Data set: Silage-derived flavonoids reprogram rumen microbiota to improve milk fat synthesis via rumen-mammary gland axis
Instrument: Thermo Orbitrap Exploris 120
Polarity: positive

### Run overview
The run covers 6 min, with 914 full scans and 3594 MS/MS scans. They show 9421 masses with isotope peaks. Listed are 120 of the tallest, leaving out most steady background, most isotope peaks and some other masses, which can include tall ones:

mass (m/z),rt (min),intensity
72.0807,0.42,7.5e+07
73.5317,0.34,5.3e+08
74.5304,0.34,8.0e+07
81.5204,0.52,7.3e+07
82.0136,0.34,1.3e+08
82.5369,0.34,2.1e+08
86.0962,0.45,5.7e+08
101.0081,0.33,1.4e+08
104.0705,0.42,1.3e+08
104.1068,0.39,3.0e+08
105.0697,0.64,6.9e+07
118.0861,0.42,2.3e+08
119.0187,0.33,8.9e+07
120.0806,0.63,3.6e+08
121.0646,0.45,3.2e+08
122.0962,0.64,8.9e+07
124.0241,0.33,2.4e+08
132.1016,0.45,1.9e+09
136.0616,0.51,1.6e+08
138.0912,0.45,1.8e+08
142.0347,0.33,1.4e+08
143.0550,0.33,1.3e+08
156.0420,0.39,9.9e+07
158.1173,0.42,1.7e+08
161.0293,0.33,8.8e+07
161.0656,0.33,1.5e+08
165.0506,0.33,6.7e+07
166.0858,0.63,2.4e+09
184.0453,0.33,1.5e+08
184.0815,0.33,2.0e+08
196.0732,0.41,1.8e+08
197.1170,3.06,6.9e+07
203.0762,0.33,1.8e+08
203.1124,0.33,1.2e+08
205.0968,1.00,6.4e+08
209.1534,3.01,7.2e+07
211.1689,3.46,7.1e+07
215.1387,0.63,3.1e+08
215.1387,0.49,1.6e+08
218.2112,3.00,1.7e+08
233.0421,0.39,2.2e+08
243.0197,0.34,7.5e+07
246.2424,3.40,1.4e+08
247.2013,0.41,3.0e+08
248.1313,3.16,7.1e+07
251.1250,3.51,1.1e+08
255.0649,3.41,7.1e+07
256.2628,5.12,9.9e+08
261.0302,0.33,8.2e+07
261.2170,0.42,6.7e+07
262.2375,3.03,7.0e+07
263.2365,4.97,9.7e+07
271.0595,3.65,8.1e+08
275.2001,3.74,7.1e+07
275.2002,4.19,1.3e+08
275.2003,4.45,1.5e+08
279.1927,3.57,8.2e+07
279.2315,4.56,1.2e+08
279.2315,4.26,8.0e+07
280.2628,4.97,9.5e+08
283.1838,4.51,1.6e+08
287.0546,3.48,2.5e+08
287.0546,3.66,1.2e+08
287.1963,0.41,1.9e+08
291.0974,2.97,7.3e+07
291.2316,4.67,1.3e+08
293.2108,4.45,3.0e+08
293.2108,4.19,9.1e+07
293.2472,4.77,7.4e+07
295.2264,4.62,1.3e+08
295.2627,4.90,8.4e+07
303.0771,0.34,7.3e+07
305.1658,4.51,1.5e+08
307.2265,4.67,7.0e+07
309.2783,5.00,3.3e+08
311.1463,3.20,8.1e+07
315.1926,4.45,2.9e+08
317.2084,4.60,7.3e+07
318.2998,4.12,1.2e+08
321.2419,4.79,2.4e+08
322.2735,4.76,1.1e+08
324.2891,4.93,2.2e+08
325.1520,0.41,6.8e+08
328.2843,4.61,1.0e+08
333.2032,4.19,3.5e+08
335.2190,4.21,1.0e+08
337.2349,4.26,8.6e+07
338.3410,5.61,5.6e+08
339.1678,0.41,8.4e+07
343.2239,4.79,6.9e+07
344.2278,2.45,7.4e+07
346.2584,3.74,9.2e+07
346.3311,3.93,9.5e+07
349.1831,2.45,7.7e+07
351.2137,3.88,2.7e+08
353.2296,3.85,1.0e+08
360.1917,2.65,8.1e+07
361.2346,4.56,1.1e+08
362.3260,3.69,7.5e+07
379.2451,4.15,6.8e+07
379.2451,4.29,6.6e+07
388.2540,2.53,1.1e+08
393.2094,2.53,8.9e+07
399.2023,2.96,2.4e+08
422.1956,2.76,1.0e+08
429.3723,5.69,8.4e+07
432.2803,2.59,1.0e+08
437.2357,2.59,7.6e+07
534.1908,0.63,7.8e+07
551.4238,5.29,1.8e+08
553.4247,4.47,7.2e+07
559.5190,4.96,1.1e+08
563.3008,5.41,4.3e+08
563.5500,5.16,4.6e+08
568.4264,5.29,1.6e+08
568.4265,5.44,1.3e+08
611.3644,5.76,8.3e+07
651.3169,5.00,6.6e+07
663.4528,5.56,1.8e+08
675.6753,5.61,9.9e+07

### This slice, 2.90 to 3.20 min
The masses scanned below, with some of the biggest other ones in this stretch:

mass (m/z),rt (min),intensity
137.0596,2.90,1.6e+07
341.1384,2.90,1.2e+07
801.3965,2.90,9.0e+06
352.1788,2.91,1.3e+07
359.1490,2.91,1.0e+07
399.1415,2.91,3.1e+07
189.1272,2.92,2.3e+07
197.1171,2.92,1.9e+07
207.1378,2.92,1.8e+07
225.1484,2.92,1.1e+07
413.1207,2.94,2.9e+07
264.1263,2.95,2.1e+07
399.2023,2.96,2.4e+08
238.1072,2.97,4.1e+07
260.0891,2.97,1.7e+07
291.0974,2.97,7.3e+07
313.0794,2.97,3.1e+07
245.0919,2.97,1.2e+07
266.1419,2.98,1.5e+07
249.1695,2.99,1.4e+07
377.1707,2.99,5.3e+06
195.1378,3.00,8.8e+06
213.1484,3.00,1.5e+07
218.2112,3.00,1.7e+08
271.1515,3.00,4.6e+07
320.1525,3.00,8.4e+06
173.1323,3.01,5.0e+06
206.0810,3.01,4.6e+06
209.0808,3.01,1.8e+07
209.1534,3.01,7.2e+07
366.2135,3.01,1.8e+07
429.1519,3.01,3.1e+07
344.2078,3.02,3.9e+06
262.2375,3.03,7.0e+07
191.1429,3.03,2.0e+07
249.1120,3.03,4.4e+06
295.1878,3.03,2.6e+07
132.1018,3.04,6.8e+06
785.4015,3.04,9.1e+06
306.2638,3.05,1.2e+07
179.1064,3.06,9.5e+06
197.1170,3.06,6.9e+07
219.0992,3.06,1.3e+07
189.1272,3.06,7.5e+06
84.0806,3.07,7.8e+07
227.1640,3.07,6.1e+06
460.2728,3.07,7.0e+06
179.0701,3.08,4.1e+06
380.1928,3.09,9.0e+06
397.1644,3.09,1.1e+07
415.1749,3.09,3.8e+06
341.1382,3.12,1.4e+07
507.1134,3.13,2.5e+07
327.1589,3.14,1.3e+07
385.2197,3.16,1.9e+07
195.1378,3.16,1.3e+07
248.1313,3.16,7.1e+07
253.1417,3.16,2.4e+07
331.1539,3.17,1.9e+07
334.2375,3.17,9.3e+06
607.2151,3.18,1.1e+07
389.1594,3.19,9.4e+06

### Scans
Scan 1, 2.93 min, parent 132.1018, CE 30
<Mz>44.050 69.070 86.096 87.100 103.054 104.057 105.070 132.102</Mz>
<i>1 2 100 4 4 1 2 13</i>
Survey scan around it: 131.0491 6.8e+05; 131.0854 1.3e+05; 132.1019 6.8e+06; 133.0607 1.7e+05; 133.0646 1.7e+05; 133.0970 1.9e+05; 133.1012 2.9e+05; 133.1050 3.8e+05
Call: Ion C6H14NO2+, likely [M+H]+ of C6H13NO2; structure open. (p = 0.99). Class: Carboxylic acids and derivatives.
Peak formulas, by exact mass: 86.096 C5H12N+ loss of CH2O2 | 132.102 C6H14NO2+ precursor
Candidates for C6H13NO2 [M+H]+, with the chance of each: 0.07 2-(propylamino)propanoic acid, CCCNC(C)C(=O)O | 0.07 Leucine, CC(C)CC(N)C(=O)O | 0.86 not listed

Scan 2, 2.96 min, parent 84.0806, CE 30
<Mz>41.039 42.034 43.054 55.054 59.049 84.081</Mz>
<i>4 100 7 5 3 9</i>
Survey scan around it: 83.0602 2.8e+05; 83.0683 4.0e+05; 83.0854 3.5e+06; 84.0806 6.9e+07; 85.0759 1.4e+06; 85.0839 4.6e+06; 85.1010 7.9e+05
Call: Ion formula C5H10N+; adduct and structure open. (p = 0.99). Class: Organonitrogen compounds.
Peak formulas, by exact mass: 42.034 C2H4N+ loss of C3H6 | 43.054 C3H7+ loss of C2H3N | 55.054 C4H7+ loss of CH3N | 84.081 C5H10N+ precursor

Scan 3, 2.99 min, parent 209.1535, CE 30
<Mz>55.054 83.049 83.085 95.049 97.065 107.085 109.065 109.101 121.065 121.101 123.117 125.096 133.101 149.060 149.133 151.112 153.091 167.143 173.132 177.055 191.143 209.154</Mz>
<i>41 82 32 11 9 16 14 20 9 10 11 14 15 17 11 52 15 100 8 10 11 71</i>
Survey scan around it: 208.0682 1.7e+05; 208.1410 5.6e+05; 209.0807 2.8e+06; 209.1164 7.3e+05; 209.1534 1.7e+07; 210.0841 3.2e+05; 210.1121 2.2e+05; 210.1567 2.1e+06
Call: Ion formula C13H21O2+; adduct and structure open. (p = 1.00).
Peak formulas, by exact mass: 55.054 C4H7+ | 83.049 C5H7O+ | 83.085 C6H11+ | 95.049 C6H7O+ | 97.065 C6H9O+ | 107.085 C8H11+ | 109.065 C7H9O+ | 109.101 C8H13+ | 121.065 C8H9O+ loss of C5H12O | 121.101 C9H13+ loss of C4H8O2 | 123.117 C9H15+ loss of C4H6O2 | 125.096 C8H13O+ loss of C5H8O | 133.101 C10H13+ loss of C3H8O2 | 149.133 C11H17+ loss of C2H4O2 | 151.112 C10H15O+ loss of C3H6O | 153.091 C9H13O2+ loss of C4H8 | 167.143 C11H19O+ loss of C2H2O | 173.132 C13H17+ loss of 2 H2O | 191.143 C13H19O+ loss of H2O | 209.154 C13H21O2+ precursor

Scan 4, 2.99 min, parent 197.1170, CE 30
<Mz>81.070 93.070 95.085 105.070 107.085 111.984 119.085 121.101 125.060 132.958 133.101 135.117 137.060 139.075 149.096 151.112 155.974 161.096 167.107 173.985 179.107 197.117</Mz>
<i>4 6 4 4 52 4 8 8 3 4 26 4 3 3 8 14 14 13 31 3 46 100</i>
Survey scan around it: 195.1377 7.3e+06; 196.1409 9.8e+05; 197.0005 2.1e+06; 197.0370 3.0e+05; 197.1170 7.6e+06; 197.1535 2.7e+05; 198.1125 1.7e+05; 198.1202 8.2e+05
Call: [M+H]+ of C11H16O3. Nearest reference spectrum Loliolide, C1C(O)CC2(C)OC(=O)C=C2C1(C)C; the fit is partial, so an isomer is as likely. (Benzofurans).
Peak formulas, by exact mass: 81.070 C6H9+ | 93.070 C7H9+ | 95.085 C7H11+ | 105.070 C8H9+ loss of C3H8O3 | 107.085 C8H11+ loss of C3H6O3 | 119.085 C9H11+ loss of C2H6O3 | 133.101 C10H13+ loss of CH2O2 + H2O | 135.117 C10H15+ loss of CH2O3 | 137.060 C8H9O2+ loss of C3H8O | 151.112 C10H15O+ loss of CH2O2 | 161.096 C11H13O+ loss of 2 H2O | 179.107 C11H15O2+ loss of H2O | 197.117 C11H17O3+ precursor

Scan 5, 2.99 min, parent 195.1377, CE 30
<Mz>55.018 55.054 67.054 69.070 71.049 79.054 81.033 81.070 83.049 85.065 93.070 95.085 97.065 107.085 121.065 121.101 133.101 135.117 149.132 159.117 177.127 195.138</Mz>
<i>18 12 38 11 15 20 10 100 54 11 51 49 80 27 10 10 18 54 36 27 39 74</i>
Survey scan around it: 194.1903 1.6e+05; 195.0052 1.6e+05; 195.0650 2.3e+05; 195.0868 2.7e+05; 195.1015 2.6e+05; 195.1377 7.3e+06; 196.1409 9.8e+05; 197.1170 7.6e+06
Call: Ion formula C12H19O2+; adduct and structure open. (p = 1.00).
Peak formulas, by exact mass: 55.018 C3H3O+ | 55.054 C4H7+ | 67.054 C5H7+ | 69.070 C5H9+ | 71.049 C4H7O+ | 79.054 C6H7+ | 81.033 C5H5O+ | 81.070 C6H9+ | 83.049 C5H7O+ | 85.065 C5H9O+ | 93.070 C7H9+ | 95.085 C7H11+ | 97.065 C6H9O+ loss of C6H10O | 107.085 C8H11+ loss of C4H8O2 | 121.065 C8H9O+ loss of C4H10O | 121.101 C9H13+ loss of C3H6O2 | 133.101 C10H13+ loss of C2H6O2 | 135.117 C10H15+ loss of C2H4O2 | 149.132 C11H17+ loss of CH2O2 | 159.117 C12H15+ loss of 2 H2O | 177.127 C12H17O+ loss of H2O | 195.138 C12H19O2+ precursor

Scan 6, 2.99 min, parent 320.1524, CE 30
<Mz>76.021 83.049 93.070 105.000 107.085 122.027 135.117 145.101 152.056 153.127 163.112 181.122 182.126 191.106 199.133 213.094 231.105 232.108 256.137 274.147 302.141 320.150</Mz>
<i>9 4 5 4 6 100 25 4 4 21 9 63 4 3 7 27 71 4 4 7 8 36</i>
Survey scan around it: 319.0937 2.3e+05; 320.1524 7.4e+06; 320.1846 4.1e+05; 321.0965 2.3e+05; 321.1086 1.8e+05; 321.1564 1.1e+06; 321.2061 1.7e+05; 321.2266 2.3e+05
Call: Ion C14H26NO5S+, likely [M+H]+ of C14H25NO5S; structure open. (p = 0.99). Class: Carboxylic acids and derivatives.
Peak formulas, by exact mass: 76.021 C2H6NS+ | 93.070 C7H9+ | 107.085 C8H11+ | 122.027 C3H8NO2S+ | 135.117 C10H15+ | 145.101 C11H13+ | 153.127 C10H17O+ | 163.112 C11H15O+ | 181.122 C11H17O2+ | 199.133 C11H19O3+ | 213.094 C11H17O2S+ | 231.105 C11H19O3S+ loss of C3H7NO2 | 274.147 C13H24NO3S+ loss of CH2O2 | 302.141 C14H24NO4S+ loss of H2O | 320.150 C14H26NO5S+ precursor
Candidates for C14H25NO5S [M+H]+, with the chance of each: 0.08 NC(CSC(CC=O)CCCCCCCC(=O)O)C(=O)O (in silico) | 0.05 NC(CSCCC(=O)CCCCCCCC(=O)O)C(=O)O (in silico) | 0.87 not listed

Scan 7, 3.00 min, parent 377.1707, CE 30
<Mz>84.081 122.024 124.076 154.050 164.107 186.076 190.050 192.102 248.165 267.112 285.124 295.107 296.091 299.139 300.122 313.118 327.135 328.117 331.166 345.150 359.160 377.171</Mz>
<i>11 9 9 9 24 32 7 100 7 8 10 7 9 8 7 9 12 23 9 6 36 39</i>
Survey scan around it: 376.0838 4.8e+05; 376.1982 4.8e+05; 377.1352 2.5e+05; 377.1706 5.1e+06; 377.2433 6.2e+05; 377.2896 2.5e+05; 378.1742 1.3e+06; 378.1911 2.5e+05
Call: Ion C19H25N2O6+, likely [M+H]+ of C19H24N2O6; structure open. (p = 0.84).
Peak formulas, by exact mass: 84.081 C5H10N+ | 122.024 C6H4NO2+ | 124.076 C7H10NO+ | 154.050 C7H8NO3+ | 164.107 C10H14NO+ | 186.076 C8H12NO4+ | 190.050 C10H8NO3+ | 192.102 C11H14NO2+ | 248.165 C15H22NO2+ | 267.112 C16H15N2O2+ | 285.124 C16H17N2O3+ loss of C3H8O3 | 295.107 C17H15N2O3+ | 296.091 C17H14NO4+ | 299.139 C17H19N2O3+ loss of C2H6O3 | 300.122 C17H18NO4+ loss of C2H7NO2 | 313.118 C17H17N2O4+ | 328.117 C18H18NO5+ | 359.160 C19H23N2O5+ loss of H2O | 377.171 C19H25N2O6+ precursor

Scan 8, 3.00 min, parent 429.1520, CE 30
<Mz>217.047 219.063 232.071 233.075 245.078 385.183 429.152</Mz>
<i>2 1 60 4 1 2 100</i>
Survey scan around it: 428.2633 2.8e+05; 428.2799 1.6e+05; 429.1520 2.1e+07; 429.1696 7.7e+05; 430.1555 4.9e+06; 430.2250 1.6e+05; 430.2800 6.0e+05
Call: [M+Na]+ of C21H26O8; best candidate, uncertain: COc1cc(C(O)C(CO)Oc2c(OC)cc(C=CCO)cc2OC)ccc1O. (p = 0.60).
Peak formulas, by exact mass: 232.071 C11H13NaO4+• | 429.152 C21H26NaO8+ precursor
Candidates for C21H26O8 [M+Na]+, with the chance of each: 0.60 COc1cc(C(O)C(CO)Oc2c(OC)cc(C=CCO)cc2OC)ccc1O | 0.04 COc1ccc(C(O)C(CO)Oc2c(OC)cc(C=CCO)cc2OC)cc1O | 0.36 not listed

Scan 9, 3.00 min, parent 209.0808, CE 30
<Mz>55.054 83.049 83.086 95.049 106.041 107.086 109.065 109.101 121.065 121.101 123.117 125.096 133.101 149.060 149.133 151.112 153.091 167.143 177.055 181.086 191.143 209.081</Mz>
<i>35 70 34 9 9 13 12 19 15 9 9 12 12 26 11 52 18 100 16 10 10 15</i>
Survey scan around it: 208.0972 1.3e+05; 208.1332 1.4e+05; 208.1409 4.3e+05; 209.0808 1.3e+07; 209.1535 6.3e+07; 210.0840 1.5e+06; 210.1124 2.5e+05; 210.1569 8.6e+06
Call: Ion formula C11H13O4+; adduct and structure open. (p = 0.94) The spectrum may be mixed.
Peak formulas, by exact mass: 55.054 C4H7+ | 83.049 C5H7O+ | 95.049 C6H7O+ | 107.086 C8H11+ | 109.065 C7H9O+ | 109.101 C8H13+ loss of C3O4 | 121.065 C8H9O+ loss of C3H4O3 | 121.101 C9H13+ loss of C2O4 | 125.096 C8H13O+ loss of C3O3 | 149.060 C9H9O2+ loss of C2H4O2 | 153.091 C9H13O2+ loss of C2O2 | 177.055 C10H9O3+ loss of CH4O | 181.086 C10H13O3+ loss of CO | 209.081 C11H13O4+ precursor

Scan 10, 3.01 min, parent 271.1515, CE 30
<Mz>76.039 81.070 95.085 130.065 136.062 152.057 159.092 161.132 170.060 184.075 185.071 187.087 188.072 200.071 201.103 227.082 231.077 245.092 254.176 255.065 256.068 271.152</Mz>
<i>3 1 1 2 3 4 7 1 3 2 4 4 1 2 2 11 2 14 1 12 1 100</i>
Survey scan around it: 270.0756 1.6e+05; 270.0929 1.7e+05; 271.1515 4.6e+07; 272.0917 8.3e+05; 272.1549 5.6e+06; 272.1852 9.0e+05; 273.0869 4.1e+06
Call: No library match. No confident formula. By mass alone: 161.132 C12H17+, 159.092 C10H11N2+, 136.062 C5H6N5+, 130.065 C9H8N+, 95.085 C7H11+, 81.070 C6H9+, 76.039 C2H6NO2+.

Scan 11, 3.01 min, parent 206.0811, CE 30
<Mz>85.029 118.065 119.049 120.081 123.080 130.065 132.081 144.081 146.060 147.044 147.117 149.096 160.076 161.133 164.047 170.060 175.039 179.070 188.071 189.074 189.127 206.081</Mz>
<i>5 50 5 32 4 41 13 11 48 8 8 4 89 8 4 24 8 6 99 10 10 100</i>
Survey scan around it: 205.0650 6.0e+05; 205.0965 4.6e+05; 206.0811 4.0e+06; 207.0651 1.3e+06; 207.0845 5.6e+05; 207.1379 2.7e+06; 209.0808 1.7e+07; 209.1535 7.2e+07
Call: [M+H]+ of C11H11NO3. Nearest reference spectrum Indolelactic acid, O=C(O)C(O)Cc1c[nH]c2ccccc12; the fit is partial, so an isomer is as likely. Compound class: Organoheterocyclic compounds / Indoles and derivatives.
Peak formulas, by exact mass: 118.065 C8H8N+ loss of C3H4O3 | 130.065 C9H8N+ loss of C2H4O3 | 132.081 C9H10N+ loss of C2H2O3 | 144.081 C10H10N+ loss of CH2O3 | 146.060 C9H8NO+ loss of C2H4O2 | 160.076 C10H10NO+ loss of CH2O2 | 170.060 C11H8NO+ loss of 2 H2O | 188.071 C11H10NO2+ loss of H2O | 206.081 C11H12NO3+ precursor

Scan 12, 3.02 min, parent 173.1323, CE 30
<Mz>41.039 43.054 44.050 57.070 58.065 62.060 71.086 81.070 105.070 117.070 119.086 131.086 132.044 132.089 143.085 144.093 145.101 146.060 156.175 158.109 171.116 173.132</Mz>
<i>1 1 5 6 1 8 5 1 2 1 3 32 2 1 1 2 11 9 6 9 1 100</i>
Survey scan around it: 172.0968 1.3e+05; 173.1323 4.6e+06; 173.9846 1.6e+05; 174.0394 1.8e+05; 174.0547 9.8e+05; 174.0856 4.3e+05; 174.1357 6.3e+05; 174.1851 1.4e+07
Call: Ion formula C13H17+; adduct and structure open. (p = 0.96).
Peak formulas, by exact mass: 57.070 C4H9+ | 71.086 C5H11+ | 81.070 C6H9+ loss of C7H8 | 105.070 C8H9+ loss of C5H8 | 117.070 C9H9+ loss of C4H8 | 119.086 C9H11+ loss of C4H6 | 131.086 C10H11+ loss of C3H6 | 143.085 C11H11+ loss of C2H6 | 145.101 C11H13+ loss of C2H4 | 158.109 C12H14+• | 173.132 C13H17+ precursor

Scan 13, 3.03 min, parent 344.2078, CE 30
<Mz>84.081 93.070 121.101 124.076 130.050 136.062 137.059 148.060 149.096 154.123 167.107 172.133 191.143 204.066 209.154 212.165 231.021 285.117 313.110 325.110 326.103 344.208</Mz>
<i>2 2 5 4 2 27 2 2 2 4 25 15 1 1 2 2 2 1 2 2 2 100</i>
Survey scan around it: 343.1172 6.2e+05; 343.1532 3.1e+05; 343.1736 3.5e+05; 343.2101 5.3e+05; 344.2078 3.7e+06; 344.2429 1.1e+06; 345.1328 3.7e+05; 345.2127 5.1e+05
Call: Level 4: C18H25N5O2 | [M+H]+.
Peak formulas, by exact mass: 84.081 C5H10N+ | 93.070 C7H9+ | 121.101 C9H13+ | 124.076 C7H10NO+ | 136.062 C5H6N5+ | 137.059 C8H9O2+ | 149.096 C10H13O+ | 154.123 C9H16NO+ | 167.107 C10H15O2+ | 172.133 C9H18NO2+ | 191.143 C13H19O+ | 209.154 C13H21O2+ | 212.165 C12H22NO2+ | 344.208 C18H26N5O2+ precursor

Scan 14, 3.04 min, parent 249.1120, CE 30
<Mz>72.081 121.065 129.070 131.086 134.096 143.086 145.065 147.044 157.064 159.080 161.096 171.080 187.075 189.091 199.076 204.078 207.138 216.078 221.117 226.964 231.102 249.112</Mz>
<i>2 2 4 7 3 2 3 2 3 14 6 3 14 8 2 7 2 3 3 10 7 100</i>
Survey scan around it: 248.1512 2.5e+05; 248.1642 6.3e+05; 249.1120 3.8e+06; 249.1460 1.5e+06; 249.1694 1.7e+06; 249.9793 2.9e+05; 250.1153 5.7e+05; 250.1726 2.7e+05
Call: Ion formula C14H17O4+; adduct and structure open. (p = 1.00).
Peak formulas, by exact mass: 121.065 C8H9O+ | 129.070 C10H9+ | 131.086 C10H11+ | 143.086 C11H11+ | 145.065 C10H9O+ | 147.044 C9H7O2+ | 157.064 C11H9O+ loss of C3H8O3 | 159.080 C11H11O+ loss of C3H6O3 | 161.096 C11H13O+ loss of C3H4O3 | 171.080 C12H11O+ loss of C2H6O3 | 187.075 C12H11O2+ loss of C2H6O2 | 189.091 C12H13O2+ loss of C2H4O2 | 199.076 C13H11O2+ | 204.078 C12H12O3+• | 216.078 C13H12O3+• | 221.117 C13H17O3+ loss of CO | 231.102 C14H15O3+ loss of H2O | 249.112 C14H17O4+ precursor

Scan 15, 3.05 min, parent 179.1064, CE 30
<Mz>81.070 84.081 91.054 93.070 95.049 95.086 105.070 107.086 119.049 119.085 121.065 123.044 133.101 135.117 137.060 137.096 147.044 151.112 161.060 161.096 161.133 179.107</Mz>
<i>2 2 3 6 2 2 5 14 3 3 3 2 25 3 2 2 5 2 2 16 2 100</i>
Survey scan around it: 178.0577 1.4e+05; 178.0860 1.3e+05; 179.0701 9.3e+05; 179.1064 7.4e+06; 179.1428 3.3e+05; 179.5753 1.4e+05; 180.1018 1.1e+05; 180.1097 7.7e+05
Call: Elutes with scan 4, and the two masses fit one molecule, C11H16O3, as [M+H]+ there and [M+H-H2O]+ here. So this ion is probably C11H15O2+.
Peak formulas, by exact mass: 81.070 C6H9+ loss of C5H6O2 | 91.054 C7H7+ loss of C4H8O2 | 93.070 C7H9+ loss of C4H6O2 | 95.049 C6H7O+ loss of C5H8O | 95.086 C7H11+ loss of C4H4O2 | 105.070 C8H9+ loss of C3H6O2 | 107.086 C8H11+ loss of C3H4O2 | 119.049 C8H7O+ loss of C3H8O | 119.085 C9H11+ loss of C2H4O2 | 121.065 C8H9O+ loss of C3H6O | 123.044 C7H7O2+ loss of C4H8 | 133.101 C10H13+ loss of CH2O2 | 135.117 C10H15+ loss of CO2 | 137.060 C8H9O2+ loss of C3H6 | 137.096 C9H13O+ loss of C2H2O | 151.112 C10H15O+ loss of CO | 161.096 C11H13O+ loss of H2O | 179.107 C11H15O2+ precursor

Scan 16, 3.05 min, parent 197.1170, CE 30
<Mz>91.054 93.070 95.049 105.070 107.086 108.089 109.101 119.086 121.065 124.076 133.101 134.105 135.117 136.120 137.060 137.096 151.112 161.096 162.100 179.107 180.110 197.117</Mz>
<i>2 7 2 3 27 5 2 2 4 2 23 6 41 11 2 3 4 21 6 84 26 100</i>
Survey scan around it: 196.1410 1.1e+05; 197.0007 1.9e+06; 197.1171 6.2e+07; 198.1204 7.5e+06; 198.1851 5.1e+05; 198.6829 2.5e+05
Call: [M+H]+ of Loliolide (C11H16O3); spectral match. CC1(C)CC(O)CC2(C)OC(=O)C=C12. Belongs to Organoheterocyclic compounds / Benzofurans.
Peak formulas, by exact mass: 91.054 C7H7+ | 93.070 C7H9+ | 95.049 C6H7O+ | 105.070 C8H9+ loss of C3H8O3 | 107.086 C8H11+ loss of C3H6O3 | 109.101 C8H13+ loss of C3H4O3 | 119.086 C9H11+ loss of C2H6O3 | 121.065 C8H9O+ loss of C3H8O2 | 133.101 C10H13+ loss of CH2O2 + H2O | 135.117 C10H15+ loss of CH2O3 | 137.060 C8H9O2+ loss of C3H8O | 137.096 C9H13O+ loss of C2H4O2 | 151.112 C10H15O+ loss of CH2O2 | 161.096 C11H13O+ loss of 2 H2O | 179.107 C11H15O2+ loss of H2O | 197.117 C11H17O3+ precursor

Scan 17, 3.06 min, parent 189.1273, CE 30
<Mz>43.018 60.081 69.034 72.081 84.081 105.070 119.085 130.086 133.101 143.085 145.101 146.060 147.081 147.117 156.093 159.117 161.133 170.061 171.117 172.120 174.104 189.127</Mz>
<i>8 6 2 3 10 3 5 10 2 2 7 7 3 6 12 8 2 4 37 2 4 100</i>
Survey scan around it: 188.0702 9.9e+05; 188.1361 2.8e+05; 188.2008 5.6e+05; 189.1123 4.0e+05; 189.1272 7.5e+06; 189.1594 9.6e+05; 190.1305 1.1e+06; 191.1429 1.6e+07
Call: The ion is best explained as C13H17O+.
Peak formulas, by exact mass: 43.018 C2H3O+ | 69.034 C4H5O+ | 105.070 C8H9+ loss of C5H8O | 119.085 C9H11+ loss of C4H6O | 133.101 C10H13+ loss of C3H4O | 143.085 C11H11+ loss of C2H6O | 145.101 C11H13+ loss of C2H4O | 147.081 C10H11O+ loss of C3H6 | 147.117 C11H15+ loss of C2H2O | 156.093 C12H12+• | 159.117 C12H15+ loss of CH2O | 161.133 C12H17+ loss of CO | 171.117 C13H15+ loss of H2O | 174.104 C12H14O+• | 189.127 C13H17O+ precursor

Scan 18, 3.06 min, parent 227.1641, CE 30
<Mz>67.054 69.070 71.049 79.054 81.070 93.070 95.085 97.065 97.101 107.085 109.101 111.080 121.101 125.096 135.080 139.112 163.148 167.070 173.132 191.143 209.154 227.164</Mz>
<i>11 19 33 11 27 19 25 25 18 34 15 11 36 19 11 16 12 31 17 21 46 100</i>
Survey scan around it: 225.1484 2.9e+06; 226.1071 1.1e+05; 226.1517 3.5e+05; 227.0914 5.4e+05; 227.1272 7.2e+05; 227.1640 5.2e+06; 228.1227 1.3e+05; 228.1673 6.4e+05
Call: Ion formula C13H23O3+; adduct and structure open. (p = 1.00).
Peak formulas, by exact mass: 67.054 C5H7+ | 69.070 C5H9+ | 71.049 C4H7O+ | 79.054 C6H7+ | 81.070 C6H9+ | 93.070 C7H9+ | 95.085 C7H11+ | 97.065 C6H9O+ | 97.101 C7H13+ | 107.085 C8H11+ | 109.101 C8H13+ | 111.080 C7H11O+ | 121.101 C9H13+ | 125.096 C8H13O+ | 139.112 C9H15O+ loss of C4H8O2 | 163.148 C12H19+ loss of CH2O2 + H2O | 173.132 C13H17+ loss of 3 H2O | 191.143 C13H19O+ loss of 2 H2O | 209.154 C13H21O2+ loss of H2O | 227.164 C13H23O3+ precursor

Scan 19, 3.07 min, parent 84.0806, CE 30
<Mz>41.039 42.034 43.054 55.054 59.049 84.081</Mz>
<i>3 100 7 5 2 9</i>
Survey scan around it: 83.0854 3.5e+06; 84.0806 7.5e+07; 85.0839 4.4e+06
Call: Ion formula C5H10N+; adduct and structure open. (p = 0.99). Class: Organonitrogen compounds.
Peak formulas, by exact mass: 42.034 C2H4N+ loss of C3H6 | 43.054 C3H7+ loss of C2H3N | 55.054 C4H7+ loss of CH3N | 84.081 C5H10N+ precursor

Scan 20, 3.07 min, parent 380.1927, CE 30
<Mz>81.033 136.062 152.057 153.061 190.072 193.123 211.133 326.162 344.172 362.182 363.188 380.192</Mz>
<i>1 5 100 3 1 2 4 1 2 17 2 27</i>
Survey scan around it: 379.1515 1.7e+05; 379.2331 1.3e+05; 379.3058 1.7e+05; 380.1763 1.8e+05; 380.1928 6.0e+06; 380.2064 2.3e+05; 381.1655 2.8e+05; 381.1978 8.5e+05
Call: Best ion formula, uncertain: C17H26N5O5+. (p = 0.79).
Peak formulas, by exact mass: 136.062 C5H6N5+ | 152.057 C5H6N5O+ | 362.182 C17H24N5O4+ loss of H2O | 380.192 C17H26N5O5+ precursor

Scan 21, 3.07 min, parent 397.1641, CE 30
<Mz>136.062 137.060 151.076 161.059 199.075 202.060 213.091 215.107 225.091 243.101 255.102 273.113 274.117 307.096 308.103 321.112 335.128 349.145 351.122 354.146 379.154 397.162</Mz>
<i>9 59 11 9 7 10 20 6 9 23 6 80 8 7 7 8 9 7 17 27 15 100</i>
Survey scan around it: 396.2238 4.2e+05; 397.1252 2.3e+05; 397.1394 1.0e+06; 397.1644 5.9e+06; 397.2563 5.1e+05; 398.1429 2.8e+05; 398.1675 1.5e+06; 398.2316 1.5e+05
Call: Ion formula C23H25O6+; adduct and structure open. (p = 0.98).
Peak formulas, by exact mass: 137.060 C8H9O2+ | 151.076 C9H11O2+ | 161.059 C10H9O2+ | 199.075 C13H11O2+ | 213.091 C14H13O2+ | 215.107 C14H15O2+ | 225.091 C15H13O2+ | 243.101 C15H15O3+ | 255.102 C16H15O3+ | 273.113 C16H17O4+ | 307.096 C19H15O4+ loss of C4H10O2 | 321.112 C20H17O4+ loss of C3H8O2 | 335.128 C21H19O4+ loss of C2H6O2 | 351.122 C21H19O5+ loss of C2H6O | 354.146 C21H22O5+• | 379.154 C23H23O5+ loss of H2O | 397.162 C23H25O6+ precursor

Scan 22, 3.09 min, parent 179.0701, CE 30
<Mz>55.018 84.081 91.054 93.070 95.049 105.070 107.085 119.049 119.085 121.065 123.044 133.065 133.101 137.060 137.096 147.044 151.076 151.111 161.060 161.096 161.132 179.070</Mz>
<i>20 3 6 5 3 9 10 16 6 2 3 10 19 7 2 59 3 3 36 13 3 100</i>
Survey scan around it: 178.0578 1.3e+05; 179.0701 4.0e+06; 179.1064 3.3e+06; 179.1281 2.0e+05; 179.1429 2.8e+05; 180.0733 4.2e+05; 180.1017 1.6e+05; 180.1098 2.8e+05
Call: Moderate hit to Coniferyl aldehyde, COc1cc(C=CC=O)ccc1O; C10H10O3 as [M+H]+. The formula is firmer than the structure. Compound class: Phenols.
Peak formulas, by exact mass: 55.018 C3H3O+ | 91.054 C7H7+ loss of C3H4O3 | 93.070 C7H9+ loss of C3H2O3 | 95.049 C6H7O+ loss of C4H4O2 | 105.070 C8H9+ loss of C2H2O3 | 119.049 C8H7O+ loss of C2H4O2 | 121.065 C8H9O+ loss of C2H2O2 | 123.044 C7H7O2+ loss of C3H4O | 133.065 C9H9O+ loss of CH2O2 | 137.060 C8H9O2+ loss of C2H2O | 147.044 C9H7O2+ loss of CH4O | 151.076 C9H11O2+ loss of CO | 161.060 C10H9O2+ loss of H2O | 179.070 C10H11O3+ precursor

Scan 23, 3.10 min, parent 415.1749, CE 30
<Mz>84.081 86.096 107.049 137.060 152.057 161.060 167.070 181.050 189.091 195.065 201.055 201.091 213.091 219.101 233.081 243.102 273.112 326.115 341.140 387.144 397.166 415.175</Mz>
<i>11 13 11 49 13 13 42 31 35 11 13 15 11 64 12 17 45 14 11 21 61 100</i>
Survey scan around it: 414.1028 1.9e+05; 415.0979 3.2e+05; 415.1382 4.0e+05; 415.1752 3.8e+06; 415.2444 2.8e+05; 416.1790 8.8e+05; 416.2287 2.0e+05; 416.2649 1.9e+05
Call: Level 4: C23H27O7+.
Peak formulas, by exact mass: 107.049 C7H7O+ | 137.060 C8H9O2+ | 161.060 C10H9O2+ | 167.070 C9H11O3+ | 181.050 C9H9O4+ | 189.091 C12H13O2+ | 195.065 C10H11O4+ | 201.055 C12H9O3+ | 201.091 C13H13O2+ | 213.091 C14H13O2+ | 219.101 C13H15O3+ | 233.081 C13H13O4+ | 243.102 C15H15O3+ | 273.112 C16H17O4+ | 326.115 C19H18O5+• | 387.144 C21H23O7+ loss of C2H4 | 397.166 C23H25O6+ loss of H2O | 415.175 C23H27O7+ precursor

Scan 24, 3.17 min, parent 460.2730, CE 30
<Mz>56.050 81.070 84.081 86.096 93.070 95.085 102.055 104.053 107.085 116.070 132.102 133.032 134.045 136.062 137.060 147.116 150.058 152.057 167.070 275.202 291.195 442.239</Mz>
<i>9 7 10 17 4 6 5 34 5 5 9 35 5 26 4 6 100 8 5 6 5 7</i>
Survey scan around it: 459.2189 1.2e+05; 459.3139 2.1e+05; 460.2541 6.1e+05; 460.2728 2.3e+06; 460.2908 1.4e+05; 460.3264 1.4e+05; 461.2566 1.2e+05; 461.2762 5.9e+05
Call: Best ion formula, uncertain: C23H42NO6S+. (p = 0.76).
Peak formulas, by exact mass: 56.050 C3H6N+ | 81.070 C6H9+ | 84.081 C5H10N+ | 86.096 C5H12N+ | 93.070 C7H9+ | 95.085 C7H11+ | 102.055 C4H8NO2+ | 104.053 C4H10NS+ | 107.085 C8H11+ | 116.070 C5H10NO2+ | 132.102 C6H14NO2+ | 133.032 C5H9O2S+ | 134.045 C4H8NO4+ | 137.060 C8H9O2+ | 147.116 C11H15+ | 150.058 C5H12NO2S+ | 167.070 C9H11O3+ | 291.195 C18H27O3+

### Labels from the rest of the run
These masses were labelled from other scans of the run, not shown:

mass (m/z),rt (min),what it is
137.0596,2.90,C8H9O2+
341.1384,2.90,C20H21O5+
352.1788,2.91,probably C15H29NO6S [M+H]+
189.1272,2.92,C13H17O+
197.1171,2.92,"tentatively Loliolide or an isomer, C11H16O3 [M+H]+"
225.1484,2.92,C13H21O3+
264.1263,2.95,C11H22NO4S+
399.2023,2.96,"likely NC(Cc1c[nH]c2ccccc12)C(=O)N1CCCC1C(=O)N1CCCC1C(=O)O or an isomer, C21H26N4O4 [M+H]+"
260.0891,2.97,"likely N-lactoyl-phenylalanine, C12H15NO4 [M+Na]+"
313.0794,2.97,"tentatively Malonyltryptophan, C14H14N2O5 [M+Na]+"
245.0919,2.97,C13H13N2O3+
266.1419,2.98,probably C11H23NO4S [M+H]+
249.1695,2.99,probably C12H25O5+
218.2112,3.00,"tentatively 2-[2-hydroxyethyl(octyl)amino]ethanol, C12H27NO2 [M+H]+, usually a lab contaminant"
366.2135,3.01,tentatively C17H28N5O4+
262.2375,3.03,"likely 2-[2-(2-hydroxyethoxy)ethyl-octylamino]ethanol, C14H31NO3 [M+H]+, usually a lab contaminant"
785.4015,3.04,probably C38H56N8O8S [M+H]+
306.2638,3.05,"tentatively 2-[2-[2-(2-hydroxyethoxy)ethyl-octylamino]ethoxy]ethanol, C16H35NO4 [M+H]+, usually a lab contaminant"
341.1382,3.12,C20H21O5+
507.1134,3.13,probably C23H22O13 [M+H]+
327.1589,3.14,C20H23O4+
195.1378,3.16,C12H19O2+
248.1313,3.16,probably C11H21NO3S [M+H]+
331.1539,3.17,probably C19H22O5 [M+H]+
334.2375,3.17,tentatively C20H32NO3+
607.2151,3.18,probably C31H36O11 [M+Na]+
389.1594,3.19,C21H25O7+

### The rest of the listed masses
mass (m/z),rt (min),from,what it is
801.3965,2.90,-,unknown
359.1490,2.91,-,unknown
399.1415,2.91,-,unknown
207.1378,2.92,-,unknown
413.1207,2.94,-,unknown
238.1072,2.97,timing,probably [M+H]+ of the molecule that gives 260.0891 (likely N-lactoyl-phenylalanine)
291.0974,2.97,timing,probably [M+H]+ of the molecule that gives 313.0794 (tentatively Malonyltryptophan)
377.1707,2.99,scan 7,probably C19H24N2O6 [M+H]+
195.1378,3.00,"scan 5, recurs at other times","C12H19O2+ (perhaps background, or a peak's tail)"
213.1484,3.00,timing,probably [M+H-2H2O]+ of the molecule that gives 249.1695 (C12H24O5)
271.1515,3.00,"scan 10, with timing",probably [M+Na]+ of the molecule that gives 249.1695 (C12H24O5)
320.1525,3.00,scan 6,probably C14H25NO5S [M+H]+
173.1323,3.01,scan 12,C13H17+
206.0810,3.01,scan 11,"tentatively Indolelactic acid or an isomer, C11H11NO3 [M+H]+"
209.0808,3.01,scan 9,C11H13O4+ (the spectrum may be mixed)
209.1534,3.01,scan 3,C13H21O2+
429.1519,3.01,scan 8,"tentatively COc1cc(C(O)C(CO)Oc2c(OC)cc(C=CCO)cc2OC)ccc1O, C21H26O8 [M+Na]+"
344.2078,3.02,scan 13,probably C18H25N5O2 [M+H]+
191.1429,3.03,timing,probably an in-source fragment of the molecule that gives 209.1534 (C13H21O2+)
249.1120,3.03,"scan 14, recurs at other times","C14H17O4+ (perhaps background, or a peak's tail)"
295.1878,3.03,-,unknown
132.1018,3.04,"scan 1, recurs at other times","probably C6H13NO2 [M+H]+ (perhaps background, or a peak's tail)"
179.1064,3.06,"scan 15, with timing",probably [M+H-H2O]+ of the molecule that gives 197.1170 (putatively Loliolide)
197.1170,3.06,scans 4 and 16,"putatively Loliolide, C11H16O3 [M+H]+"
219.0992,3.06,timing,probably [M+Na]+ of the molecule that gives 197.1170 (putatively Loliolide)
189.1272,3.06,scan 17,C13H17O+
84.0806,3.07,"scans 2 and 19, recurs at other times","C5H10N+ (perhaps background, or a peak's tail)"
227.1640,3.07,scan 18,C13H23O3+
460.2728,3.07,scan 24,tentatively C23H42NO6S+
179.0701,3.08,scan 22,"tentatively Coniferyl aldehyde or an isomer, C10H10O3 [M+H]+"
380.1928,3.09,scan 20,tentatively C17H26N5O5+
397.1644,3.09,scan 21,C23H25O6+
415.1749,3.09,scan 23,C23H27O7+
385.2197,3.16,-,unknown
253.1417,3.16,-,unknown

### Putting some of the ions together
- At 2.97 min, 2 masses probably come from one molecule, likely N-lactoyl-phenylalanine (C12H15NO4): 260.0891 [M+Na]+ and 238.1072 [M+H]+.
- At 2.97 min, 2 masses probably come from one molecule, tentatively Malonyltryptophan (C14H14N2O5): 313.0794 [M+Na]+ and 291.0974 [M+H]+.
- At 2.99 min, 3 masses probably come from one molecule, C12H24O5: 249.1695 [M+H]+, 271.1515 [M+Na]+ and 213.1484 [M+H-2H2O]+.
- At 3.06 min, 3 masses probably come from one molecule, putatively Loliolide (C11H16O3): 197.1170 [M+H]+, 219.0992 [M+Na]+ and 179.1064 [M+H-H2O]+.